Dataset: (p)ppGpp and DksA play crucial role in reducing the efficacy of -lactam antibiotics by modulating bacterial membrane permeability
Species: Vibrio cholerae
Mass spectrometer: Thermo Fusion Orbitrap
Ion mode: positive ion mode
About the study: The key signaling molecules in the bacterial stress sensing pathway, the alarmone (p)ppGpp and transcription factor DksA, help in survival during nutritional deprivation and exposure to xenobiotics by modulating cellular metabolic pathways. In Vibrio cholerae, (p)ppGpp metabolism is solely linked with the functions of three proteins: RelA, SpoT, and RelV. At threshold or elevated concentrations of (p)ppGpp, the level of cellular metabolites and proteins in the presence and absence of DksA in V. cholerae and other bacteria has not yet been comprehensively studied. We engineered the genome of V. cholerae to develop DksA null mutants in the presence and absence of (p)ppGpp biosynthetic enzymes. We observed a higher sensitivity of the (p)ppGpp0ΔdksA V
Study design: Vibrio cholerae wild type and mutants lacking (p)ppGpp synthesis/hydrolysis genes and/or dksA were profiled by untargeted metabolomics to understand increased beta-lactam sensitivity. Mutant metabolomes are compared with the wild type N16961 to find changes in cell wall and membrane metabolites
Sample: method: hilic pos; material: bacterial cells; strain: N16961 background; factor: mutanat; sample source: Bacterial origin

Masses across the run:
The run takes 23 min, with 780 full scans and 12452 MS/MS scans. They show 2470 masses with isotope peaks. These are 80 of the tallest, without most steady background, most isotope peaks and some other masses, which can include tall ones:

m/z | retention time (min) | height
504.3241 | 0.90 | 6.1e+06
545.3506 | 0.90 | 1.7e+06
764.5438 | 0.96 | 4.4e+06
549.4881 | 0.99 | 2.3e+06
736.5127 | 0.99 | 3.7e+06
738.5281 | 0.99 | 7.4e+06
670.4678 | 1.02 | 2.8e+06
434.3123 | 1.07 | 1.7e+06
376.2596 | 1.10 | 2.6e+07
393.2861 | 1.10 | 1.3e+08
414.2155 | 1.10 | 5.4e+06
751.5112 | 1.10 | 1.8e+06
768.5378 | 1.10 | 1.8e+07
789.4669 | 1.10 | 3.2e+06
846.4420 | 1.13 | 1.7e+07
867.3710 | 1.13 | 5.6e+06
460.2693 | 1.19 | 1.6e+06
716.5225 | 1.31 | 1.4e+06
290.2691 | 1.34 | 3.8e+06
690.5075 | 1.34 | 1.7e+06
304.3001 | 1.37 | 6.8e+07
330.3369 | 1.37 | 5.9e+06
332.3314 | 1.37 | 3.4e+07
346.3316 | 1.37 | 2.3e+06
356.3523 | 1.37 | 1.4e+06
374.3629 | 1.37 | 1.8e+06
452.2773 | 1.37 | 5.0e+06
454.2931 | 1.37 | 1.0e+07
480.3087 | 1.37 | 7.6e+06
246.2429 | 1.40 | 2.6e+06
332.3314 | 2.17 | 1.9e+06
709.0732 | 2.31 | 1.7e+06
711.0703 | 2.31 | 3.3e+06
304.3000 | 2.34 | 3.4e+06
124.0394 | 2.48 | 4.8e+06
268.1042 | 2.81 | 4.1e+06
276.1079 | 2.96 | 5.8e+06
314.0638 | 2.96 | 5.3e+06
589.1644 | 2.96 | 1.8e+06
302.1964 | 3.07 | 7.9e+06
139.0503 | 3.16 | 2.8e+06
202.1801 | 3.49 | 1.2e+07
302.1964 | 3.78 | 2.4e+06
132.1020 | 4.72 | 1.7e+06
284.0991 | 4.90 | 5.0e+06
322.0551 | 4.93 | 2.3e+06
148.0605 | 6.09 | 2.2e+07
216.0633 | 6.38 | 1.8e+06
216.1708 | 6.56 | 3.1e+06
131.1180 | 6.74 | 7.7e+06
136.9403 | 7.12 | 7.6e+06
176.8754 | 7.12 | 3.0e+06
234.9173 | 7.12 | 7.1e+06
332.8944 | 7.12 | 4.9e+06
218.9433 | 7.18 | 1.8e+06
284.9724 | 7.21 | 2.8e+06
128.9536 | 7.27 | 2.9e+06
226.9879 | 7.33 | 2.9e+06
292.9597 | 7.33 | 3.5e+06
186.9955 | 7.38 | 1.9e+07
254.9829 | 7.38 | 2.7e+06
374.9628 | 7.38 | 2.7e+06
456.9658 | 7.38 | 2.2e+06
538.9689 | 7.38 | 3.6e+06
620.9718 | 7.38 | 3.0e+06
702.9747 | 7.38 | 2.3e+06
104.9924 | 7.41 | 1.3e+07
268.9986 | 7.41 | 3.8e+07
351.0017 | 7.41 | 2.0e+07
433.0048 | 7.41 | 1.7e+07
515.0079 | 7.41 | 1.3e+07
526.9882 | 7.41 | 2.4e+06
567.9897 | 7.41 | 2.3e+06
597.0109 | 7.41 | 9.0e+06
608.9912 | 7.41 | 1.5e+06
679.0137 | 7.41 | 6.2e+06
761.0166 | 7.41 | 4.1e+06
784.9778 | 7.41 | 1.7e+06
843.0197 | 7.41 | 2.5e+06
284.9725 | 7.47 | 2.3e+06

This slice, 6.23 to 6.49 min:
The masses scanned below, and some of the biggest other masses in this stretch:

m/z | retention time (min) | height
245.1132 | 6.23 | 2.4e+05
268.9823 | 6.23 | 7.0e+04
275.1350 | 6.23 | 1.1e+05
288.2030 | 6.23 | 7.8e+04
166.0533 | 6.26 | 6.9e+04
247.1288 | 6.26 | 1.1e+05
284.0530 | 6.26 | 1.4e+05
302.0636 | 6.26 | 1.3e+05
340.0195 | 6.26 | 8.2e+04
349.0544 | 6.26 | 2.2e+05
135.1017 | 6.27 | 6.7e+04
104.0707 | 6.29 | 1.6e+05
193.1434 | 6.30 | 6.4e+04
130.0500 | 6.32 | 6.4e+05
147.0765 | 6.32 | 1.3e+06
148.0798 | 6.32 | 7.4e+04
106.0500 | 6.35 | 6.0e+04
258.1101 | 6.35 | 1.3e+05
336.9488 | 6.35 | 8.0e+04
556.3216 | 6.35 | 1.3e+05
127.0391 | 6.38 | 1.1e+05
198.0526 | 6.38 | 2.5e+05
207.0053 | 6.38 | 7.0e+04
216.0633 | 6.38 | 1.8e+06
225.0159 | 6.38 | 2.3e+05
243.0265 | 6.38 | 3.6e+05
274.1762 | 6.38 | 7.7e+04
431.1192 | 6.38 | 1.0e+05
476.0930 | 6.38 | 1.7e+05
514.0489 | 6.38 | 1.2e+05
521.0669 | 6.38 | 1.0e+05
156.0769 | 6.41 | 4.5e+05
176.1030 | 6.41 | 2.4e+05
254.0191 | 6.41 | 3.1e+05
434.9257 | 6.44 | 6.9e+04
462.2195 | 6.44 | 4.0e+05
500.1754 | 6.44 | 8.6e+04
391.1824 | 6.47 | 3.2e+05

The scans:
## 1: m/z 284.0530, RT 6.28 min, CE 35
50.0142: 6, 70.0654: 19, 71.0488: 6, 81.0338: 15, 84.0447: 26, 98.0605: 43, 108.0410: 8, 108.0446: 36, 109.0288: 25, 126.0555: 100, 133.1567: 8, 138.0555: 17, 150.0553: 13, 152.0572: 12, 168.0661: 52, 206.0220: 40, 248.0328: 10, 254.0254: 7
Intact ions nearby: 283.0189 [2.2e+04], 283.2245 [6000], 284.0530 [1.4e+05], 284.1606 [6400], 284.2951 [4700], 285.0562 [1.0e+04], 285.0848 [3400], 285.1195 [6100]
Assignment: Likely N-Acetyl-D-Glucosamine 6-Phosphate, CC(=O)NC1C(O)OC(COP(=O)(O)O)C(O)C1O (C8H16NO9P, [M+H-H2O]+).
Candidates for C8H16NO9P [M+H-H2O]+, with the chance of each: N-Acetyl-D-Glucosamine 6-Phosphate, CC(=O)NC1C(O)OC(COP(=O)(O)O)C(O)C1O: 0.74; other: 0.26
Fragment ions: m/z 248.0328 C8H11NO6P+ loss of 2 H2O; m/z 206.0220 C6H9NO5P+ loss of C2H6O3; m/z 150.0553 C8H8NO2+; m/z 138.0555 C7H8NO2+; m/z 126.0555 C6H8NO2+; m/z 109.0288 C6H5O2+; m/z 108.0446 C6H6NO+; m/z 98.0605 C5H8NO+; m/z 84.0447 C4H6NO+; m/z 81.0338 C5H5O+; m/z 71.0488 C4H7O+; m/z 70.0654 C4H8N+

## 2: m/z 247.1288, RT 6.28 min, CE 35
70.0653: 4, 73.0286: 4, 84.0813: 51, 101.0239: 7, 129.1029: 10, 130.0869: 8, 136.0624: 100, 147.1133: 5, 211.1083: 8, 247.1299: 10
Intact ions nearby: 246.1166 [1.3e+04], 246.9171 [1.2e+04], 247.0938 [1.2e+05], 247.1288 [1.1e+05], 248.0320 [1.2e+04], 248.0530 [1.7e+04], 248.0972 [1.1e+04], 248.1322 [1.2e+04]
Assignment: Ion formula probably C10H19N2O5+. The spectrum may be mixed.

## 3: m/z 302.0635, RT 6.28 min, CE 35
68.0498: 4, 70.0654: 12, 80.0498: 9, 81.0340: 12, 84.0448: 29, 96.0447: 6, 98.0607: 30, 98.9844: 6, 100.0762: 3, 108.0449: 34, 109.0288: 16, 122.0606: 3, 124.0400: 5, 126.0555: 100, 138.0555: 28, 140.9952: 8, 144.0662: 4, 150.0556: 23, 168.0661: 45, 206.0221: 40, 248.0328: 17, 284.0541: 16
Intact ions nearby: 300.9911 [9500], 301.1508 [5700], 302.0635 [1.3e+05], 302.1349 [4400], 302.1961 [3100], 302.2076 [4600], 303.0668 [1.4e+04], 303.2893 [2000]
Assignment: Comes out with scan 1, and the two masses fit one molecule, C8H16NO9P, as [M+H-H2O]+ there and [M+H]+ here. Likely N-Acetyl-D-Glucosamine 6-Phosphate, CC(=O)NC1C(O)OC(COP(=O)(O)O)C(O)C1O (C8H16NO9P, [M+H]+). Likely class: Organooxygen compounds.
Candidates for C8H16NO9P [M+H]+, with the chance of each: N-Acetyl-D-Glucosamine 6-Phosphate, CC(=O)NC1C(O)OC(COP(=O)(O)O)C(O)C1O: 0.72; CC(=O)NC(C=O)C(O)C(O)C(O)COP(=O)(O)O: 0.03; other: 0.25
Fragment ions: m/z 284.0541 C8H15NO8P+ loss of H2O; m/z 248.0328 C8H11NO6P+ loss of 3 H2O; m/z 206.0221 C6H9NO5P+; m/z 150.0556 C8H8NO2+; m/z 140.9952 C2H6O5P+; m/z 138.0555 C7H8NO2+; m/z 126.0555 C6H8NO2+; m/z 124.0400 C6H6NO2+; m/z 109.0288 C6H5O2+; m/z 108.0449 C6H6NO+; m/z 98.9844 H4O4P+; m/z 98.0607 C5H8NO+; m/z 96.0447 C5H6NO+; m/z 84.0448 C4H6NO+; m/z 81.0340 C5H5O+; m/z 80.0498 C5H6N+; m/z 70.0654 C4H8N+; m/z 68.0498 C4H6N+

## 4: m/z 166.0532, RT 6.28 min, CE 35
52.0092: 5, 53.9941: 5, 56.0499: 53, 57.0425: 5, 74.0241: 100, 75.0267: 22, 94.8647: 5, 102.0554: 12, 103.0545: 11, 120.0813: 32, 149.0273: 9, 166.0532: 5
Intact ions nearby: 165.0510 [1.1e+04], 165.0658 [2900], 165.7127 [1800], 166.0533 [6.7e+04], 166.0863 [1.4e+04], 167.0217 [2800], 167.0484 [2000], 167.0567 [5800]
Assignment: Likely Methionine sulfoxide, C[S+]([O-])CCC(N)C(=O)O (C5H11NO3S, [M+H]+). Likely class: Carboxylic acids and derivatives.
Candidates for C5H11NO3S [M+H]+, with the chance of each: Methionine sulfoxide, C[S+]([O-])CCC(N)C(=O)O: 0.87; other: 0.13
Fragment ions: m/z 166.0532 C5H12NO3S+ precursor; m/z 149.0273 C5H9O3S+ loss of NH3; m/z 102.0554 C4H8NO2+ (*CCC(N)C(=O)O); m/z 74.0241 C2H4NO2+ loss of C3H8OS; m/z 56.0499 C3H6N+

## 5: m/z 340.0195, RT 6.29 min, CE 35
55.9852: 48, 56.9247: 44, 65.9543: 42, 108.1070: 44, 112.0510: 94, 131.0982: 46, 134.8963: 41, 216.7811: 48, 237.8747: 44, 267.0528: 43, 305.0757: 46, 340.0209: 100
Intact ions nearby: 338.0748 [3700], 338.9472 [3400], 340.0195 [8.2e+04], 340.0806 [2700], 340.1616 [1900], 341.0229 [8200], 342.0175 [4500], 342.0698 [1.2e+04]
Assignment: Composition C8H16KNO9P+; not identified further. This ion alone may not settle the call. Some main peaks are unassigned, so the spectrum may be mixed.

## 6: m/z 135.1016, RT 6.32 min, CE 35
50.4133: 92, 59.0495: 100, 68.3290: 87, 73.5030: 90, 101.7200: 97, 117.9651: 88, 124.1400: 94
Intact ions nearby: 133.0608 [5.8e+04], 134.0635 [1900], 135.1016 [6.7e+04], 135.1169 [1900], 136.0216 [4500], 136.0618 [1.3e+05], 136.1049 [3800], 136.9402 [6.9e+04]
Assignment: Likely formula C6H14O3 ([M+H]+, ion C6H15O3+). Some main peaks are unassigned, so the spectrum may be mixed.

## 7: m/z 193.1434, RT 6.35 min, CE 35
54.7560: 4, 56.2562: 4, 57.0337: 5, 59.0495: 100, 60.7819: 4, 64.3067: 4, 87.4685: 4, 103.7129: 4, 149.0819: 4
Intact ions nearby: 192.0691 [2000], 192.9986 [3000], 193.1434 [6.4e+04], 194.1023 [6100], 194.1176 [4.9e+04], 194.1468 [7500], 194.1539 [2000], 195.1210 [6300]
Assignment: Likely formula C9H20O4 ([M+H]+, ion C9H21O4+).
Fragment ions: m/z 149.0819 C6H13O4+ loss of C3H8; m/z 59.0495 C3H7O+; m/z 57.0337 C3H5O+

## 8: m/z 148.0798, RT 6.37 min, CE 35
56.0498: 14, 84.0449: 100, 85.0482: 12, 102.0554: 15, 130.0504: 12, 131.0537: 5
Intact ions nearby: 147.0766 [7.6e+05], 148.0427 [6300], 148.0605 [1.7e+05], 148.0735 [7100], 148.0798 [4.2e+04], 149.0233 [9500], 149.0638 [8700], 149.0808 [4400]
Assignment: Likely Glutamine, NC(=O)CCC(N)C(=O)O (C5H10N2O3, [M+H]+). Likely class: Carboxylic acids and derivatives. What was isolated is the M+1 isotope of that ion. The spectrum may be mixed.

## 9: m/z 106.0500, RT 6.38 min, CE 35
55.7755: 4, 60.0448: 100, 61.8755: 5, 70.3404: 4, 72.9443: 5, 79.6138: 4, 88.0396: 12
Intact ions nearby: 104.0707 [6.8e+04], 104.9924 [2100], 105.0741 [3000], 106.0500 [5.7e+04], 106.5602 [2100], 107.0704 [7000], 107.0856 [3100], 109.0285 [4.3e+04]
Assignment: Likely formula C3H7NO3 ([M+H]+, ion C3H8NO3+).
Candidates for C3H7NO3 [M+H]+, with the chance of each: SERINE, NC(CO)C(=O)O: 0.15; 1-amino-1,3-dihydroxypropan-2-one, NC(O)C(=O)CO: 0.07; 2,2-dihydroxypropanamide, CC(O)(O)C(N)=O: 0.06; 2-amino-2-hydroxypropanoic acid, CC(N)(O)C(=O)O: 0.04; (1-amino-1-hydroxyethyl) formate, CC(N)(O)OC=O: 0.03; other: 0.65
Fragment ions: m/z 88.0396 C3H6NO2+ loss of H2O; m/z 60.0448 C2H6NO+ loss of CH2O2

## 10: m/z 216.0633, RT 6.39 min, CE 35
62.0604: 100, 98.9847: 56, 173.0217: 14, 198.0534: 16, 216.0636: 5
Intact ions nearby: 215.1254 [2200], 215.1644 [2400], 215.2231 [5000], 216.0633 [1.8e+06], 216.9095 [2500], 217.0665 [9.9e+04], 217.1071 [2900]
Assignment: Likely glycerol-3-phosphoethanolamine, NCCOP(=O)(O)OCC(O)CO (C5H14NO6P, [M+H]+). Likely class: Glycerophospholipids.
Candidates for C5H14NO6P [M+H]+, with the chance of each: glycerol-3-phosphoethanolamine, NCCOP(=O)(O)OCC(O)CO: 0.87; other: 0.13
Fragment ions: m/z 216.0636 C5H15NO6P+ precursor; m/z 198.0534 C5H13NO5P+ loss of H2O; m/z 173.0217 C3H10O6P+ loss of C2H5N; m/z 98.9847 H4O4P+; m/z 62.0604 C2H8NO+

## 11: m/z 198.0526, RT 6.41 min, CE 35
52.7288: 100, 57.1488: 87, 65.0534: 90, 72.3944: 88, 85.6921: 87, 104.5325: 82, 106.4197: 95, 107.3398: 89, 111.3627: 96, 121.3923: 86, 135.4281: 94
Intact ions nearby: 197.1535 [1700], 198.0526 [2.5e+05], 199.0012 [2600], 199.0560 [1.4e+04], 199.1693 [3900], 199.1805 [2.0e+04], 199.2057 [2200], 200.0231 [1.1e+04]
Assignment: Composition C5H13NO5P+; not identified further. This ion alone may not settle the call. Some main peaks are unassigned, so the spectrum may be mixed.

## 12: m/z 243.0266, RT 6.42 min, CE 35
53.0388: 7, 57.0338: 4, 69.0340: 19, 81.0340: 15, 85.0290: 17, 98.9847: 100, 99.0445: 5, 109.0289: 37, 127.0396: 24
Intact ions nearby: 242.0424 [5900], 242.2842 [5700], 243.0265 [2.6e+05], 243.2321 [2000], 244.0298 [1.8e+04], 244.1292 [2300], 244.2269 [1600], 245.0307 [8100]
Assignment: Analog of Glucose 6-phosphate (O=C(C(O)CO)C(O)C(O)COP(=O)(O)O); mass difference -18.0106, -H2O. That gives C6H12O8P+. Reads as water lost: an anhydro form, or an in-source dehydration ion of the same compound. The formula is firmer than the structure.
Fragment ions: m/z 127.0396 C6H7O3+; m/z 109.0289 C6H5O2+; m/z 99.0445 C5H7O2+; m/z 98.9847 H4O4P+; m/z 85.0290 C4H5O2+; m/z 81.0340 C5H5O+; m/z 69.0340 C4H5O+; m/z 57.0338 C3H5O+; m/z 53.0388 C4H5+

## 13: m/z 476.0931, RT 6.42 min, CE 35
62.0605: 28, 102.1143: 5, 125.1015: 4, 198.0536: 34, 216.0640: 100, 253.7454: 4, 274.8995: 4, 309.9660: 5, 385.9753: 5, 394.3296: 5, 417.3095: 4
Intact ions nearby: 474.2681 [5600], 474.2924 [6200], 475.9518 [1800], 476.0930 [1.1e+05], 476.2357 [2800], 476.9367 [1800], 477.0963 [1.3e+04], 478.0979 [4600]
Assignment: Formula: undetermined. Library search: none.

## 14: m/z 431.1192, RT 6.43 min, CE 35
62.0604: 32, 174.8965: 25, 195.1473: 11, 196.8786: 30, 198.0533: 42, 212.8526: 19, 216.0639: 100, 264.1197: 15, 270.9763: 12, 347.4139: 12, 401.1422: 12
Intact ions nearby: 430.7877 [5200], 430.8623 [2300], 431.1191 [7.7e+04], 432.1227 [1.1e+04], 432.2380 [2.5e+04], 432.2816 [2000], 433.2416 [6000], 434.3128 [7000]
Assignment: Appears at about the same time as scan 10, and together they fit one molecule, C5H14NO6P, as [M+H]+ there and [2M+H]+ here. That would make the ion C10H29N2O12P2+.
Fragment ions: m/z 216.0639 C5H15NO6P+; m/z 198.0533 C5H13NO5P+; m/z 62.0604 C2H8NO+

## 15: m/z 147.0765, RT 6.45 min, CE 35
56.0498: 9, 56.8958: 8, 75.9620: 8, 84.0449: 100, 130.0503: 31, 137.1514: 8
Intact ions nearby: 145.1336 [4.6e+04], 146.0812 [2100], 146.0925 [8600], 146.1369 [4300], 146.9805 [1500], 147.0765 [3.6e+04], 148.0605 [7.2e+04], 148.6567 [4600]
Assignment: Glutamine, NC(=O)CCC(N)C(=O)O; C5H10N2O3, [M+H]+. No standard was run. Likely class: Carboxylic acids and derivatives.
Candidates for C5H10N2O3 [M+H]+, with the chance of each: Glutamine, NC(=O)CCC(N)C(=O)O: 0.91; other: 0.09
Fragment ions: m/z 130.0503 C5H8NO3+ loss of NH3; m/z 84.0449 C4H6NO+ loss of CH5NO2; m/z 56.0498 C3H6N+ loss of C2H5NO3

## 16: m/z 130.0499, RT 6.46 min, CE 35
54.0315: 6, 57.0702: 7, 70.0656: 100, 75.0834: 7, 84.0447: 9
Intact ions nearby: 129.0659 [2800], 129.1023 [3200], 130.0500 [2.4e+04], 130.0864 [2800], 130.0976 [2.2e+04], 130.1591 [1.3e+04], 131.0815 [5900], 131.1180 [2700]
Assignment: Elutes with scan 15, and the two masses fit one molecule, C5H10N2O3, as [M+H]+ there and [M+H-NH3]+ here. The ion is then C5H8NO3+.
Fragment ions: m/z 84.0447 C4H6NO+ loss of CH2O2

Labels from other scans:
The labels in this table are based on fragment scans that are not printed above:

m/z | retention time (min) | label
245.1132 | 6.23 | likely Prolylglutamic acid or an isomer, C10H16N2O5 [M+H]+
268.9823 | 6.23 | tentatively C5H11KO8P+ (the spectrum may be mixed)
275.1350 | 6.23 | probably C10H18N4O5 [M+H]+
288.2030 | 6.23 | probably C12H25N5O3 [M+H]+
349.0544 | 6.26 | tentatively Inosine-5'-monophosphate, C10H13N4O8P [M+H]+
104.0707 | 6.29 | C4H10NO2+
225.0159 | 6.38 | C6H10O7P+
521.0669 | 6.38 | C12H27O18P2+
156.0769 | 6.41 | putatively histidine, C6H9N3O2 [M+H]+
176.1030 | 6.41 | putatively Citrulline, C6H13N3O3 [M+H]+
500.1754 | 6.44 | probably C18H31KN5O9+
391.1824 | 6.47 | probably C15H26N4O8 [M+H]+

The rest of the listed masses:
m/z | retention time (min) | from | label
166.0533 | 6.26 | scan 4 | likely Methionine sulfoxide, C5H11NO3S [M+H]+
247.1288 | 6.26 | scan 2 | tentatively C10H19N2O5+ (the spectrum may be mixed)
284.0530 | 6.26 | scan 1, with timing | probably [M+H-H2O]+ of the molecule that gives 302.0636 (likely N-Acetyl-D-Glucosamine 6-Phosphate)
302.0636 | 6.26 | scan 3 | likely N-Acetyl-D-Glucosamine 6-Phosphate, C8H16NO9P [M+H]+
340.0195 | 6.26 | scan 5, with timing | probably [M+K]+ of the molecule that gives 302.0636 (likely N-Acetyl-D-Glucosamine 6-Phosphate)
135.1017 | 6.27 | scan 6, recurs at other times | probably C6H14O3 [M+H]+ (the spectrum may be mixed) (perhaps background, or a peak's tail)
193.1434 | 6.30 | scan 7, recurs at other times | probably C9H20O4 [M+H]+ (perhaps background, or a peak's tail)
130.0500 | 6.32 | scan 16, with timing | probably [M+H-NH3]+ of the molecule that gives 147.0765 (Glutamine)
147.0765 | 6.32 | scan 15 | Glutamine, C5H10N2O3 [M+H]+
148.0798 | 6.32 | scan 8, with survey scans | probably an isotope peak of 147.0765
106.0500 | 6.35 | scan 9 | probably C3H7NO3 [M+H]+
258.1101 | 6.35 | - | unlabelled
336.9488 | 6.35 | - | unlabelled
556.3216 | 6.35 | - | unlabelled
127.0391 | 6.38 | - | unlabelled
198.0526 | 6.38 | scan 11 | probably C5H13NO5P+ (the spectrum may be mixed)
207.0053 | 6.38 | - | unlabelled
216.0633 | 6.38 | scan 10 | likely glycerol-3-phosphoethanolamine, C5H14NO6P [M+H]+
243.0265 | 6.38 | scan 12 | C6H12O8P+
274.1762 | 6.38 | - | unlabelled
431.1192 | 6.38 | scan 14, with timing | probably [2M+H]+ of the molecule that gives 216.0633 (likely glycerol-3-phosphoethanolamine)
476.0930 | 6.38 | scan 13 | unlabelled
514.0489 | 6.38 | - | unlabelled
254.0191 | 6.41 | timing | probably [M+K]+ of the molecule that gives 216.0633 (likely glycerol-3-phosphoethanolamine)
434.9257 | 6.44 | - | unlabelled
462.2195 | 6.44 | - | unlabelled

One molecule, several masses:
- At 6.26 min, 3 masses probably come from one molecule, likely N-Acetyl-D-Glucosamine 6-Phosphate (C8H16NO9P): 302.0636 [M+H]+, 340.0195 [M+K]+ and 284.0530 [M+H-H2O]+.
- At 6.32 min, 2 masses probably come from one molecule, Glutamine (C5H10N2O3): 147.0765 [M+H]+ and 130.0500 [M+H-NH3]+.
- At 6.38 min, 3 masses probably come from one molecule, likely glycerol-3-phosphoethanolamine (C5H14NO6P): 216.0633 [M+H]+, 254.0191 [M+K]+ and 431.1192 [2M+H]+.